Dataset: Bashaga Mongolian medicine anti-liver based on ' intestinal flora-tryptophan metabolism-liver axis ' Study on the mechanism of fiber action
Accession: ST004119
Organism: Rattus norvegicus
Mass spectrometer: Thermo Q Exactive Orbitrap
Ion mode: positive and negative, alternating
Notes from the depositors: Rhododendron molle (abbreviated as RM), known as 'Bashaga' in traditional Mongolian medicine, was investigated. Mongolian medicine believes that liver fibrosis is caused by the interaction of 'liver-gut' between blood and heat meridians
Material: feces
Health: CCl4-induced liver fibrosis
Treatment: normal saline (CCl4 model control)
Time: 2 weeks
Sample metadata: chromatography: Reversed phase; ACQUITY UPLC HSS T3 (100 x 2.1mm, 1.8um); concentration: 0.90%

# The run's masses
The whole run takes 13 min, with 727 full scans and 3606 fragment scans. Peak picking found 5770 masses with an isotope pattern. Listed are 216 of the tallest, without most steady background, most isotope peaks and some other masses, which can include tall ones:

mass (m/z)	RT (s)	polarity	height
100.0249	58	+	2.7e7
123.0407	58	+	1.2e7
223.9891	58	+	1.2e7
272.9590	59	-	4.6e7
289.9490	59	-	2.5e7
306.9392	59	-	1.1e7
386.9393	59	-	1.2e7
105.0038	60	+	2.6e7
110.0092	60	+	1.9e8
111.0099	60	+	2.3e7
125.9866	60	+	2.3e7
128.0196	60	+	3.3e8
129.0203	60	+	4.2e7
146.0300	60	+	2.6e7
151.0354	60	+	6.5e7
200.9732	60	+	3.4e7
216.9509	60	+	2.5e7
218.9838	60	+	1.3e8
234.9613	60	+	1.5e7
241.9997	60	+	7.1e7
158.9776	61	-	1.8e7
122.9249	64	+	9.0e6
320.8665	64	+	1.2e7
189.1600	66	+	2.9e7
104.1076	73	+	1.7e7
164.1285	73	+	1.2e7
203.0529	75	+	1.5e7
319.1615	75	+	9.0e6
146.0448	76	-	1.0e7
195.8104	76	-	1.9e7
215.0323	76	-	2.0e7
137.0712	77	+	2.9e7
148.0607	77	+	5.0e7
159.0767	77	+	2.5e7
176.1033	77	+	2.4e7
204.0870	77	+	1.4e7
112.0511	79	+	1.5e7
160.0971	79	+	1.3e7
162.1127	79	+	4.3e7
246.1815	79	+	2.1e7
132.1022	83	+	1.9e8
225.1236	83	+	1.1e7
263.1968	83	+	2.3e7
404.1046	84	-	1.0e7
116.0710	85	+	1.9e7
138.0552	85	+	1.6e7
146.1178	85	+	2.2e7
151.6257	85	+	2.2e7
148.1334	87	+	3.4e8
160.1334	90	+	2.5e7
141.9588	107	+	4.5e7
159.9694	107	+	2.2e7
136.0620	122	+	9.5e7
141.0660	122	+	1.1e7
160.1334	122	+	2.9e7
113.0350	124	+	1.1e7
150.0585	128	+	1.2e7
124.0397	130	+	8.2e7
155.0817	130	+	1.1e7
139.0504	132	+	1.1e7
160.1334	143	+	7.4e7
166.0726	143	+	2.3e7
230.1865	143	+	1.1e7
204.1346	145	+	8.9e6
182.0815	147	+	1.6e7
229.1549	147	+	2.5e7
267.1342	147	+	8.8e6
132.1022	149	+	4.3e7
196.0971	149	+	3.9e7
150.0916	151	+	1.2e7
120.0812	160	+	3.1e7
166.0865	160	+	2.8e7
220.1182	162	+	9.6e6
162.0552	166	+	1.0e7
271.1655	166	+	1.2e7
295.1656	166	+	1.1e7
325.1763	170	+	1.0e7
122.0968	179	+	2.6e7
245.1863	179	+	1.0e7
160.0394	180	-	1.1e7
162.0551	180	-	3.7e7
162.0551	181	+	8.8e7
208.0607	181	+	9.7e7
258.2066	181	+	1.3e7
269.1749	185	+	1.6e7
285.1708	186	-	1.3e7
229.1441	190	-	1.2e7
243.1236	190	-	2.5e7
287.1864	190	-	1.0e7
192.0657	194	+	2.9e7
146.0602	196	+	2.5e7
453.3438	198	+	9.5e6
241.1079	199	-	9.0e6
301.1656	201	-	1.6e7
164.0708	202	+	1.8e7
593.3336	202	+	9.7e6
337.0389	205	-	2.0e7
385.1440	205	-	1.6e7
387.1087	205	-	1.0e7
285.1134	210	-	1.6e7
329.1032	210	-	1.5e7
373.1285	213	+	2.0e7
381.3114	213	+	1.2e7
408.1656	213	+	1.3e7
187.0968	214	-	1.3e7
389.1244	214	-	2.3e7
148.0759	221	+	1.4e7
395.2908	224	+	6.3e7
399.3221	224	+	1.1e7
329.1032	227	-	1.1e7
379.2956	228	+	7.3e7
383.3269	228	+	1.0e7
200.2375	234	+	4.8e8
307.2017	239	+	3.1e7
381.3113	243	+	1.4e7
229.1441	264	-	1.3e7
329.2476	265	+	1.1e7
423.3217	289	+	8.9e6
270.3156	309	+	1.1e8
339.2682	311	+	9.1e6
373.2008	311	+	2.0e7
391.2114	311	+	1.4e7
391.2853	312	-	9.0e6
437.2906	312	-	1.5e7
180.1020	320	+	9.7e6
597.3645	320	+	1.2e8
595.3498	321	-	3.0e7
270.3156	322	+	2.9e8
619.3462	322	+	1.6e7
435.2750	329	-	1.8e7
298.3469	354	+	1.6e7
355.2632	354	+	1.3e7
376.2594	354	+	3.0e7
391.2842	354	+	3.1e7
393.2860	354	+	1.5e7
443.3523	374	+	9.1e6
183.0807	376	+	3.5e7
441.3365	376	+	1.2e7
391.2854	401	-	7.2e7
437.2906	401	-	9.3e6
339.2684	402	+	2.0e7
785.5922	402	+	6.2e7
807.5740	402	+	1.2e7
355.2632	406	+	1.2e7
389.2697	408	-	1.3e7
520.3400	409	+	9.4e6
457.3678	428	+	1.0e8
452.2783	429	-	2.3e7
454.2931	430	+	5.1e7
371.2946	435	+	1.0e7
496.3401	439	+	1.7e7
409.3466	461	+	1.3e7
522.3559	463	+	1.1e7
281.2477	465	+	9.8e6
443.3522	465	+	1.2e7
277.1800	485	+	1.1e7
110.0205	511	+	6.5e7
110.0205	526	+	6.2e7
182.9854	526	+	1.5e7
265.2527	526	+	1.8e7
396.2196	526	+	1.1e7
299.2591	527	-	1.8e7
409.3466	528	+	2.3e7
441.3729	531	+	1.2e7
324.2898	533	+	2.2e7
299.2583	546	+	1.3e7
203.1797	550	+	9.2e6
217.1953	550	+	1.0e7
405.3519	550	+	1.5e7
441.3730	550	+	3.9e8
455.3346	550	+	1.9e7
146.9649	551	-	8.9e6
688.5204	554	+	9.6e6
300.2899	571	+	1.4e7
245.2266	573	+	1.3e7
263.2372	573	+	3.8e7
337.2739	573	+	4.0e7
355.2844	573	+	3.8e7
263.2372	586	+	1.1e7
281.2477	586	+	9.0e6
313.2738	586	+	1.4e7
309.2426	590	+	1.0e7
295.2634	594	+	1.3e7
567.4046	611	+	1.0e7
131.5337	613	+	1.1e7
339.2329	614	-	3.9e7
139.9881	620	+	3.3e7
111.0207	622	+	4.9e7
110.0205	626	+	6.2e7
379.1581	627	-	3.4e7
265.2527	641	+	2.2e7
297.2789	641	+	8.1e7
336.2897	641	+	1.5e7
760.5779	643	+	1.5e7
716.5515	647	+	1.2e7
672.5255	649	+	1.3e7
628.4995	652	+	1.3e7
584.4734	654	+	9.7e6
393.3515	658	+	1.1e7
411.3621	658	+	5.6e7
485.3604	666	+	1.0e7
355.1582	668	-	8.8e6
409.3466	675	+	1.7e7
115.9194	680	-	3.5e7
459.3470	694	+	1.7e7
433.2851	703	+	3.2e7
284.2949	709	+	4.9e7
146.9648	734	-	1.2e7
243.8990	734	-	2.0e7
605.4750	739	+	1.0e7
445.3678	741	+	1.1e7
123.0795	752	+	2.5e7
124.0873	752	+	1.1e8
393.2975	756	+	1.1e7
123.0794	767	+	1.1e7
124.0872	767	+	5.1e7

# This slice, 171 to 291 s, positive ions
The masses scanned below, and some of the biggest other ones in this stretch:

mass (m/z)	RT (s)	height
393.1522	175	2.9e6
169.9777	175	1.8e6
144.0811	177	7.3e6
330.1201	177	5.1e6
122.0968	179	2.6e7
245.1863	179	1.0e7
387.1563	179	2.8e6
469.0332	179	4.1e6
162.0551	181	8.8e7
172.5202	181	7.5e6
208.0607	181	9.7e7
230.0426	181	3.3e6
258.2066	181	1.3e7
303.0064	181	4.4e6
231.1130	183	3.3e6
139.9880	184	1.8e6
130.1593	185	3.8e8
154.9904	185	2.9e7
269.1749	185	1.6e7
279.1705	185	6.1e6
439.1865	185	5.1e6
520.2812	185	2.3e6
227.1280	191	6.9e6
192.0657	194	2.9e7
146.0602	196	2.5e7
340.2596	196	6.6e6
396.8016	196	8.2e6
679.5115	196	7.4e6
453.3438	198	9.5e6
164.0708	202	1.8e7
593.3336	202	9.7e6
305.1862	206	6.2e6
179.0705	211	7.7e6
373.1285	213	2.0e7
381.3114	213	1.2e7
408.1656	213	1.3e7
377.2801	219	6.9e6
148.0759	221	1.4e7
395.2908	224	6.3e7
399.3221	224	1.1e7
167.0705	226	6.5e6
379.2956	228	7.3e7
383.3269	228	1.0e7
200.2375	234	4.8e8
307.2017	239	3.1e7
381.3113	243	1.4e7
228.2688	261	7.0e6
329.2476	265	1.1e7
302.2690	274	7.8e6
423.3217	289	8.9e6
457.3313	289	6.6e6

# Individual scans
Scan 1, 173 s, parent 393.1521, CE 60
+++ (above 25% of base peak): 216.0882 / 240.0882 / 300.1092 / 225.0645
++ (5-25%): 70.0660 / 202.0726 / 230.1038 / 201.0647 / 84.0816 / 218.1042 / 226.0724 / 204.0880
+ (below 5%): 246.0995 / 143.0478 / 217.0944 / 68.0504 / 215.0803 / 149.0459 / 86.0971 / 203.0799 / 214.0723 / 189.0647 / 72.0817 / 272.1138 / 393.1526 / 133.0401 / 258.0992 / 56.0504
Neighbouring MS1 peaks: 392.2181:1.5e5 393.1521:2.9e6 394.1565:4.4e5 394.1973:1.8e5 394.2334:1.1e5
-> Tentatively COC(=O)NC(C(=O)OC)C(O)Cc1c(C)nc2n(C)c3nc[nH]c3c(=O)n12 (C16H20N6O6, [M+H]+). Estimated probability 0.65.
Chance of each structure for C16H20N6O6 [M+H]+:
- COC(=O)NC(C(=O)OC)C(O)Cc1c(C)nc2n(C)c3nc[nH]c3c(=O)n12 (0.65)
- something else (0.35)

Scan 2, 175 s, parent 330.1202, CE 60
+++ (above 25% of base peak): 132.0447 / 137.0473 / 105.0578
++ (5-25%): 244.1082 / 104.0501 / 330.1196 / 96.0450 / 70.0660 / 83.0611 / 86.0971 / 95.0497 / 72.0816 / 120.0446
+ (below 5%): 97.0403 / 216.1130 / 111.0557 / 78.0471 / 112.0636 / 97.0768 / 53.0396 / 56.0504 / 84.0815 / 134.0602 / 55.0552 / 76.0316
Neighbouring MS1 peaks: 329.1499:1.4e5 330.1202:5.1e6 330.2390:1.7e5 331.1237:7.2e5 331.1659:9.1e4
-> Best ion formula, uncertain: C15H16N5O4+. Estimated probability 0.65.

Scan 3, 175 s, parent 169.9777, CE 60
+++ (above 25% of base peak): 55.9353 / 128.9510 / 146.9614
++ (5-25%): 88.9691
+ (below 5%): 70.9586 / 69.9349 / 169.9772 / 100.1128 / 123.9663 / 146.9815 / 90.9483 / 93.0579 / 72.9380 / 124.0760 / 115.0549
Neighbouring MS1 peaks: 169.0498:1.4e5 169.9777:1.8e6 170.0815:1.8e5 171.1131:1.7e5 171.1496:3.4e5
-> Reads as inorganic or metal-containing ion. Estimated probability 0.80.

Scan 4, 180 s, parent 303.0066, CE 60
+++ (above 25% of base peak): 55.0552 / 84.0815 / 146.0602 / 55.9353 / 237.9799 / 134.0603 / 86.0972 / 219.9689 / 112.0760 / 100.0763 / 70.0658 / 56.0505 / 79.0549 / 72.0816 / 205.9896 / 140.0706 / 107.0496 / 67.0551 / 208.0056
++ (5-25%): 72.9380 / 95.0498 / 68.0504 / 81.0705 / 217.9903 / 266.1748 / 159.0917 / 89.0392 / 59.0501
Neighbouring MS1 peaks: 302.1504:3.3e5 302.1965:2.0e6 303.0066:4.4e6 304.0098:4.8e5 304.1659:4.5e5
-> Low-mass fragments fit 100.0763 C5H10NO+, 86.0972 C5H12N+, 84.0815 C5H10N+, 79.0549 C6H7+, 70.0658 C4H8N+.

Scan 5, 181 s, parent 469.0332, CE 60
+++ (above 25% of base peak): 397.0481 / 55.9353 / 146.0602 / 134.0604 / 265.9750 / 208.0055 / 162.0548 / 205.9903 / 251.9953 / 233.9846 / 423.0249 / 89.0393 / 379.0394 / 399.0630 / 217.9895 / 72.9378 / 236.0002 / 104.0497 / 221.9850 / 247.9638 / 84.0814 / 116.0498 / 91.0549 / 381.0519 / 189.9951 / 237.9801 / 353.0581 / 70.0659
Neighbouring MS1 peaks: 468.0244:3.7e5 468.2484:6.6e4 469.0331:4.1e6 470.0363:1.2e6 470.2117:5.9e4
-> Low-mass fragments fit 116.0498 C8H6N+, 104.0497 C7H6N+, 91.0549 C7H7+, 89.0393 C7H5+, 84.0814 C5H10N+.

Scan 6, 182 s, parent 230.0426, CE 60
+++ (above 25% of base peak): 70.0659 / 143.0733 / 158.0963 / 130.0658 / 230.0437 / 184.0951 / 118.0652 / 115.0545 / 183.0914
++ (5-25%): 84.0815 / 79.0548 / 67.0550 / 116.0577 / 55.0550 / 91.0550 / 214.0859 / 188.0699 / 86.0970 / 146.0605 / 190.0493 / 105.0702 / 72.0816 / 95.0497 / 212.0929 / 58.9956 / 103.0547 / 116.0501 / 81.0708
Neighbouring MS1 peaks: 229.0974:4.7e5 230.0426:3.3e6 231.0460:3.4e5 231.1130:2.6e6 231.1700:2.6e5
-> Ion formula C10H9NNaO4+; adduct and structure open. This ion alone may not settle the call.

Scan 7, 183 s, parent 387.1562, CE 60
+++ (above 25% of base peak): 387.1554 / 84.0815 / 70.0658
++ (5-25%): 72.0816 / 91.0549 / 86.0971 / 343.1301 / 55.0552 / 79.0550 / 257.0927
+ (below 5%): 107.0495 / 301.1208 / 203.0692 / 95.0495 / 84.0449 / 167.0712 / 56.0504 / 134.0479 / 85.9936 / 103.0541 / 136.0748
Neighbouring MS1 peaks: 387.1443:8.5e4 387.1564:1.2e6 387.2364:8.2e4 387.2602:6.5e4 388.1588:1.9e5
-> Low-mass fragments fit 91.0549 C7H7+, 86.0971 C5H12N+, 84.0815 C5H10N+, 72.0816 C4H10N+, 70.0658 C4H8N+.

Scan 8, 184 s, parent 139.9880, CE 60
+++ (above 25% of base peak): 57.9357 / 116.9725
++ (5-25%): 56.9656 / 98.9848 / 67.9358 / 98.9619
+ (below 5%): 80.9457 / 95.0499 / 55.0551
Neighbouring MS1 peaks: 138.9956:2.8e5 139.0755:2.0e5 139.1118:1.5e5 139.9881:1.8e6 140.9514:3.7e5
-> Reads as inorganic or metal-containing ion. Estimated probability 0.80.

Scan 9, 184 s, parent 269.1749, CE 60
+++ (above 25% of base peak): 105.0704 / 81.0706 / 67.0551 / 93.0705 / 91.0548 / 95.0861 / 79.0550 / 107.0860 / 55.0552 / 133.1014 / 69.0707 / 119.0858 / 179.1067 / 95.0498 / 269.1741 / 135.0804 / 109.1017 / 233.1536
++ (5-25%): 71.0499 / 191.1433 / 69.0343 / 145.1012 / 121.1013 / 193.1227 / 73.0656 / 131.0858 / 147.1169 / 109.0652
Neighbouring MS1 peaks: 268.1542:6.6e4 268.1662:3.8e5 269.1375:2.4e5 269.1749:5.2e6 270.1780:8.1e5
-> Mass differences fit 2 H2O to 233.1536. Low-mass fragments fit 105.0704 C8H9+, 93.0705 C7H9+, 91.0548 C7H7+, 81.0706 C6H9+, 67.0551 C5H7+.

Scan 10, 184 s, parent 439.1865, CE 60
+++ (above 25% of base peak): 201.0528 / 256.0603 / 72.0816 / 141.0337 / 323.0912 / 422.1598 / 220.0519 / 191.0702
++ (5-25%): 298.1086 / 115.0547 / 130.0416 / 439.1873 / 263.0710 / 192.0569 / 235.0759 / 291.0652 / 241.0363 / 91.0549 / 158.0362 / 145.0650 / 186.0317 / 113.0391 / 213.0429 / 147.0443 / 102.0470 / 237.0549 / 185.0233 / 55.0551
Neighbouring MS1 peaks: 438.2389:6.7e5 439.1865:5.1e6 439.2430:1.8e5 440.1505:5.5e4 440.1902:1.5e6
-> Assigned ions: 191.0702 C11H11O3+, 72.0816 C4H10N+. Best ion formula, uncertain: C24H27N2O6+.

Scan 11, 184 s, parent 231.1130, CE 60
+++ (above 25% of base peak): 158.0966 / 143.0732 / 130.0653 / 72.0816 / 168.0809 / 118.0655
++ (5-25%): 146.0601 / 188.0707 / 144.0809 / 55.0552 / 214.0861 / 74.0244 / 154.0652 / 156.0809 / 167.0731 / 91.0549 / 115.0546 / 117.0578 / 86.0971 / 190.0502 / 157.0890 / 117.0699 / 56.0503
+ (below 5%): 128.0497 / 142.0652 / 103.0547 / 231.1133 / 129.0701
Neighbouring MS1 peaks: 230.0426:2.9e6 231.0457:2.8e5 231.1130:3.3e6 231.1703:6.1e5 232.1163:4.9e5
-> Mass differences fit C2H5NO2 to 156.0809. Likely Tetrahydroharman-3-carboxylic acid, CC1NC(C(=O)O)Cc2c1[nH]c1ccccc21 (C13H14N2O2, [M+H]+). Estimated probability 0.81. Likely class: Harmala alkaloids.
Chance of each structure for C13H14N2O2 [M+H]+:
- Tetrahydroharman-3-carboxylic acid, CC1NC(C(=O)O)Cc2c1[nH]c1ccccc21 (0.81)
- CC1c2c([nH]c3ccccc23)CNC1C(=O)O (0.07)
- something else (0.12)

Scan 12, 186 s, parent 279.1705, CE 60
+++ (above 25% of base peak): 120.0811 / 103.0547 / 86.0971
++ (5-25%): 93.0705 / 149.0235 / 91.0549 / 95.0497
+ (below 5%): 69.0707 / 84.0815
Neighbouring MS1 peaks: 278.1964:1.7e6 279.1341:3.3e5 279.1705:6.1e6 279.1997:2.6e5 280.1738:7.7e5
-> Tentatively 2-[[(2S)-2-amino-3-phenylpropanoyl]amino]hexanoic acid, CCCCC(NC(=O)C(N)Cc1ccccc1)C(=O)O or a related isomer (C15H22N2O3, [M+H]+). Estimated probability 0.52. Likely class: Carboxylic acids and derivatives.

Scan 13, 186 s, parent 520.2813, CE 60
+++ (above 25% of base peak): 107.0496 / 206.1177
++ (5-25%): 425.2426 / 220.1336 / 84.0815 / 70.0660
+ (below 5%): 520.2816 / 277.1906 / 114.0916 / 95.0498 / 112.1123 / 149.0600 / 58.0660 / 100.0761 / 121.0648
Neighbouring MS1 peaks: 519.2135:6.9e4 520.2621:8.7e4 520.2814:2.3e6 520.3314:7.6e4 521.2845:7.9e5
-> Low-mass fragments fit 107.0496 C7H7O+, 84.0815 C5H10N+, 70.0660 C4H8N+.

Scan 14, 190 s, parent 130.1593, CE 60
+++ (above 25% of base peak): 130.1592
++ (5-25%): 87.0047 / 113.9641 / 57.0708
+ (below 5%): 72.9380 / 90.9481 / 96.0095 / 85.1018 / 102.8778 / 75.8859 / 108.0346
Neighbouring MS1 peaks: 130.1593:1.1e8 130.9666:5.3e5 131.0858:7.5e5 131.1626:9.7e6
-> Ion formula C8H20N+; adduct and structure open. A better scan would help confirm this.

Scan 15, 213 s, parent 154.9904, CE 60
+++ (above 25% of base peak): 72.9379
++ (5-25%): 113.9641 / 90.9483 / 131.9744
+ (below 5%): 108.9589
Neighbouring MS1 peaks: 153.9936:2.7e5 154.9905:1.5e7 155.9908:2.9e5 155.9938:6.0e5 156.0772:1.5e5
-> Reads as inorganic or metal-containing ion. Estimated probability 0.80.

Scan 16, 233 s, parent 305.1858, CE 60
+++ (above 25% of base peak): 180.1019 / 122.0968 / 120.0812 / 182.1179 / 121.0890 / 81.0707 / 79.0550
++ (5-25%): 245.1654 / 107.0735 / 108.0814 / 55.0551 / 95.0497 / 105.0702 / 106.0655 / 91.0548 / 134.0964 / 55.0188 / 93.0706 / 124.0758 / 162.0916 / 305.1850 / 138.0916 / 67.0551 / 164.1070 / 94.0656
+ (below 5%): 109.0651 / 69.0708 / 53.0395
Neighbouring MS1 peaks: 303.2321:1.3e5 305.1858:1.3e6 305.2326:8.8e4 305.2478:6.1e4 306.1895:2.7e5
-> Mass differences fit C2H4O2 to 245.1654. Low-mass fragments fit 122.0968 C8H12N+, 120.0812 C8H10N+, 108.0814 C7H10N+, 81.0707 C6H9+, 79.0550 C6H7+.

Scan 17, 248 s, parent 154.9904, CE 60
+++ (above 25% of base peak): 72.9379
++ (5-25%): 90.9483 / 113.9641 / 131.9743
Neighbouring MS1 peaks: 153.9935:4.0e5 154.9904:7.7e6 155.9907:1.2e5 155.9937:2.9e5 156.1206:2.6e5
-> Reads as inorganic or metal-containing ion. Estimated probability 0.80.

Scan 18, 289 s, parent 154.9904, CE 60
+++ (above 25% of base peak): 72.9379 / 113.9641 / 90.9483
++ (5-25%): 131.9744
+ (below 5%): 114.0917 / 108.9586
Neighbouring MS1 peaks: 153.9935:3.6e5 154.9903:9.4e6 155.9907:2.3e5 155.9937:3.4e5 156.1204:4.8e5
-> Reads as inorganic or metal-containing ion. Estimated probability 0.80.

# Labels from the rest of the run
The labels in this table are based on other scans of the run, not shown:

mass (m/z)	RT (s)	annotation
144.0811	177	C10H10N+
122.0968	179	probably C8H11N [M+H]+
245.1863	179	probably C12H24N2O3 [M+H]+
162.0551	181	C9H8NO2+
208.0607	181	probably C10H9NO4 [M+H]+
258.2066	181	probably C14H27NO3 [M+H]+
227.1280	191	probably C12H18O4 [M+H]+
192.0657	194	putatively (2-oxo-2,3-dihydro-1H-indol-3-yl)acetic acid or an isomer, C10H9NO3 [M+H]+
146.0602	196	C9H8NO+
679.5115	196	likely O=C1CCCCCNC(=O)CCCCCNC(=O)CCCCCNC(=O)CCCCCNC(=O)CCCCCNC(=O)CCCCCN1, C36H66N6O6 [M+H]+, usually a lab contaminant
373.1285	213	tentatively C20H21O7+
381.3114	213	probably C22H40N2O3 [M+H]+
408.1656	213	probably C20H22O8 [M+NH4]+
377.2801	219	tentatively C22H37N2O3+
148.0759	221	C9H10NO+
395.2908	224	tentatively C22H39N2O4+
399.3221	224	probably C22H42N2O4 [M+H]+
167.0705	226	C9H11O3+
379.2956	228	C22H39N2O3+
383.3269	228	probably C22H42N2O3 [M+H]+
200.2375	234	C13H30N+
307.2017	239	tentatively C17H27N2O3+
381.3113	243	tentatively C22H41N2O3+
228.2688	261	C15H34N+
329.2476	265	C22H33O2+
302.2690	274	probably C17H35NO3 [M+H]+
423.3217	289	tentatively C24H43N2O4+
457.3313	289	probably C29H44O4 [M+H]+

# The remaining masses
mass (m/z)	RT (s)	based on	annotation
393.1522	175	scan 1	tentatively COC(=O)NC(C(=O)OC)C(O)Cc1c(C)nc2n(C)c3nc[nH]c3c(=O)n12, C16H20N6O6 [M+H]+
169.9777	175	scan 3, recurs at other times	probably an inorganic or metal-containing ion (perhaps background, or a peak's tail)
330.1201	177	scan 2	tentatively C15H16N5O4+
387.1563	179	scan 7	unknown
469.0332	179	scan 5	unknown
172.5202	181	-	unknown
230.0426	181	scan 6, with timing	probably [M+Na]+ of the molecule that gives 208.0607 (C10H9NO4)
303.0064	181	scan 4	unknown
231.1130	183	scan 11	likely Tetrahydroharman-3-carboxylic acid, C13H14N2O2 [M+H]+
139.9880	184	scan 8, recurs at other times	probably an inorganic or metal-containing ion (perhaps background, or a peak's tail)
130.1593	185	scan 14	probably C8H20N+
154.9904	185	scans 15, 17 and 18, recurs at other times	probably an inorganic or metal-containing ion (perhaps background, or a peak's tail)
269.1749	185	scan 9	unknown
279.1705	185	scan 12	tentatively 2-[[(2S)-2-amino-3-phenylpropanoyl]amino]hexanoic acid or an isomer, C15H22N2O3 [M+H]+
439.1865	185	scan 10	tentatively C24H27N2O6+
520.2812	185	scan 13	unknown
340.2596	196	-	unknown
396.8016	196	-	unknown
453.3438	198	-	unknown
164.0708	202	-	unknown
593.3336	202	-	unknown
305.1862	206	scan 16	unknown
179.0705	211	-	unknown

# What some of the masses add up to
- At 181 s, 2 masses probably come from one molecule, C10H9NO4: 208.0607 [M+H]+ and 230.0426 [M+Na]+.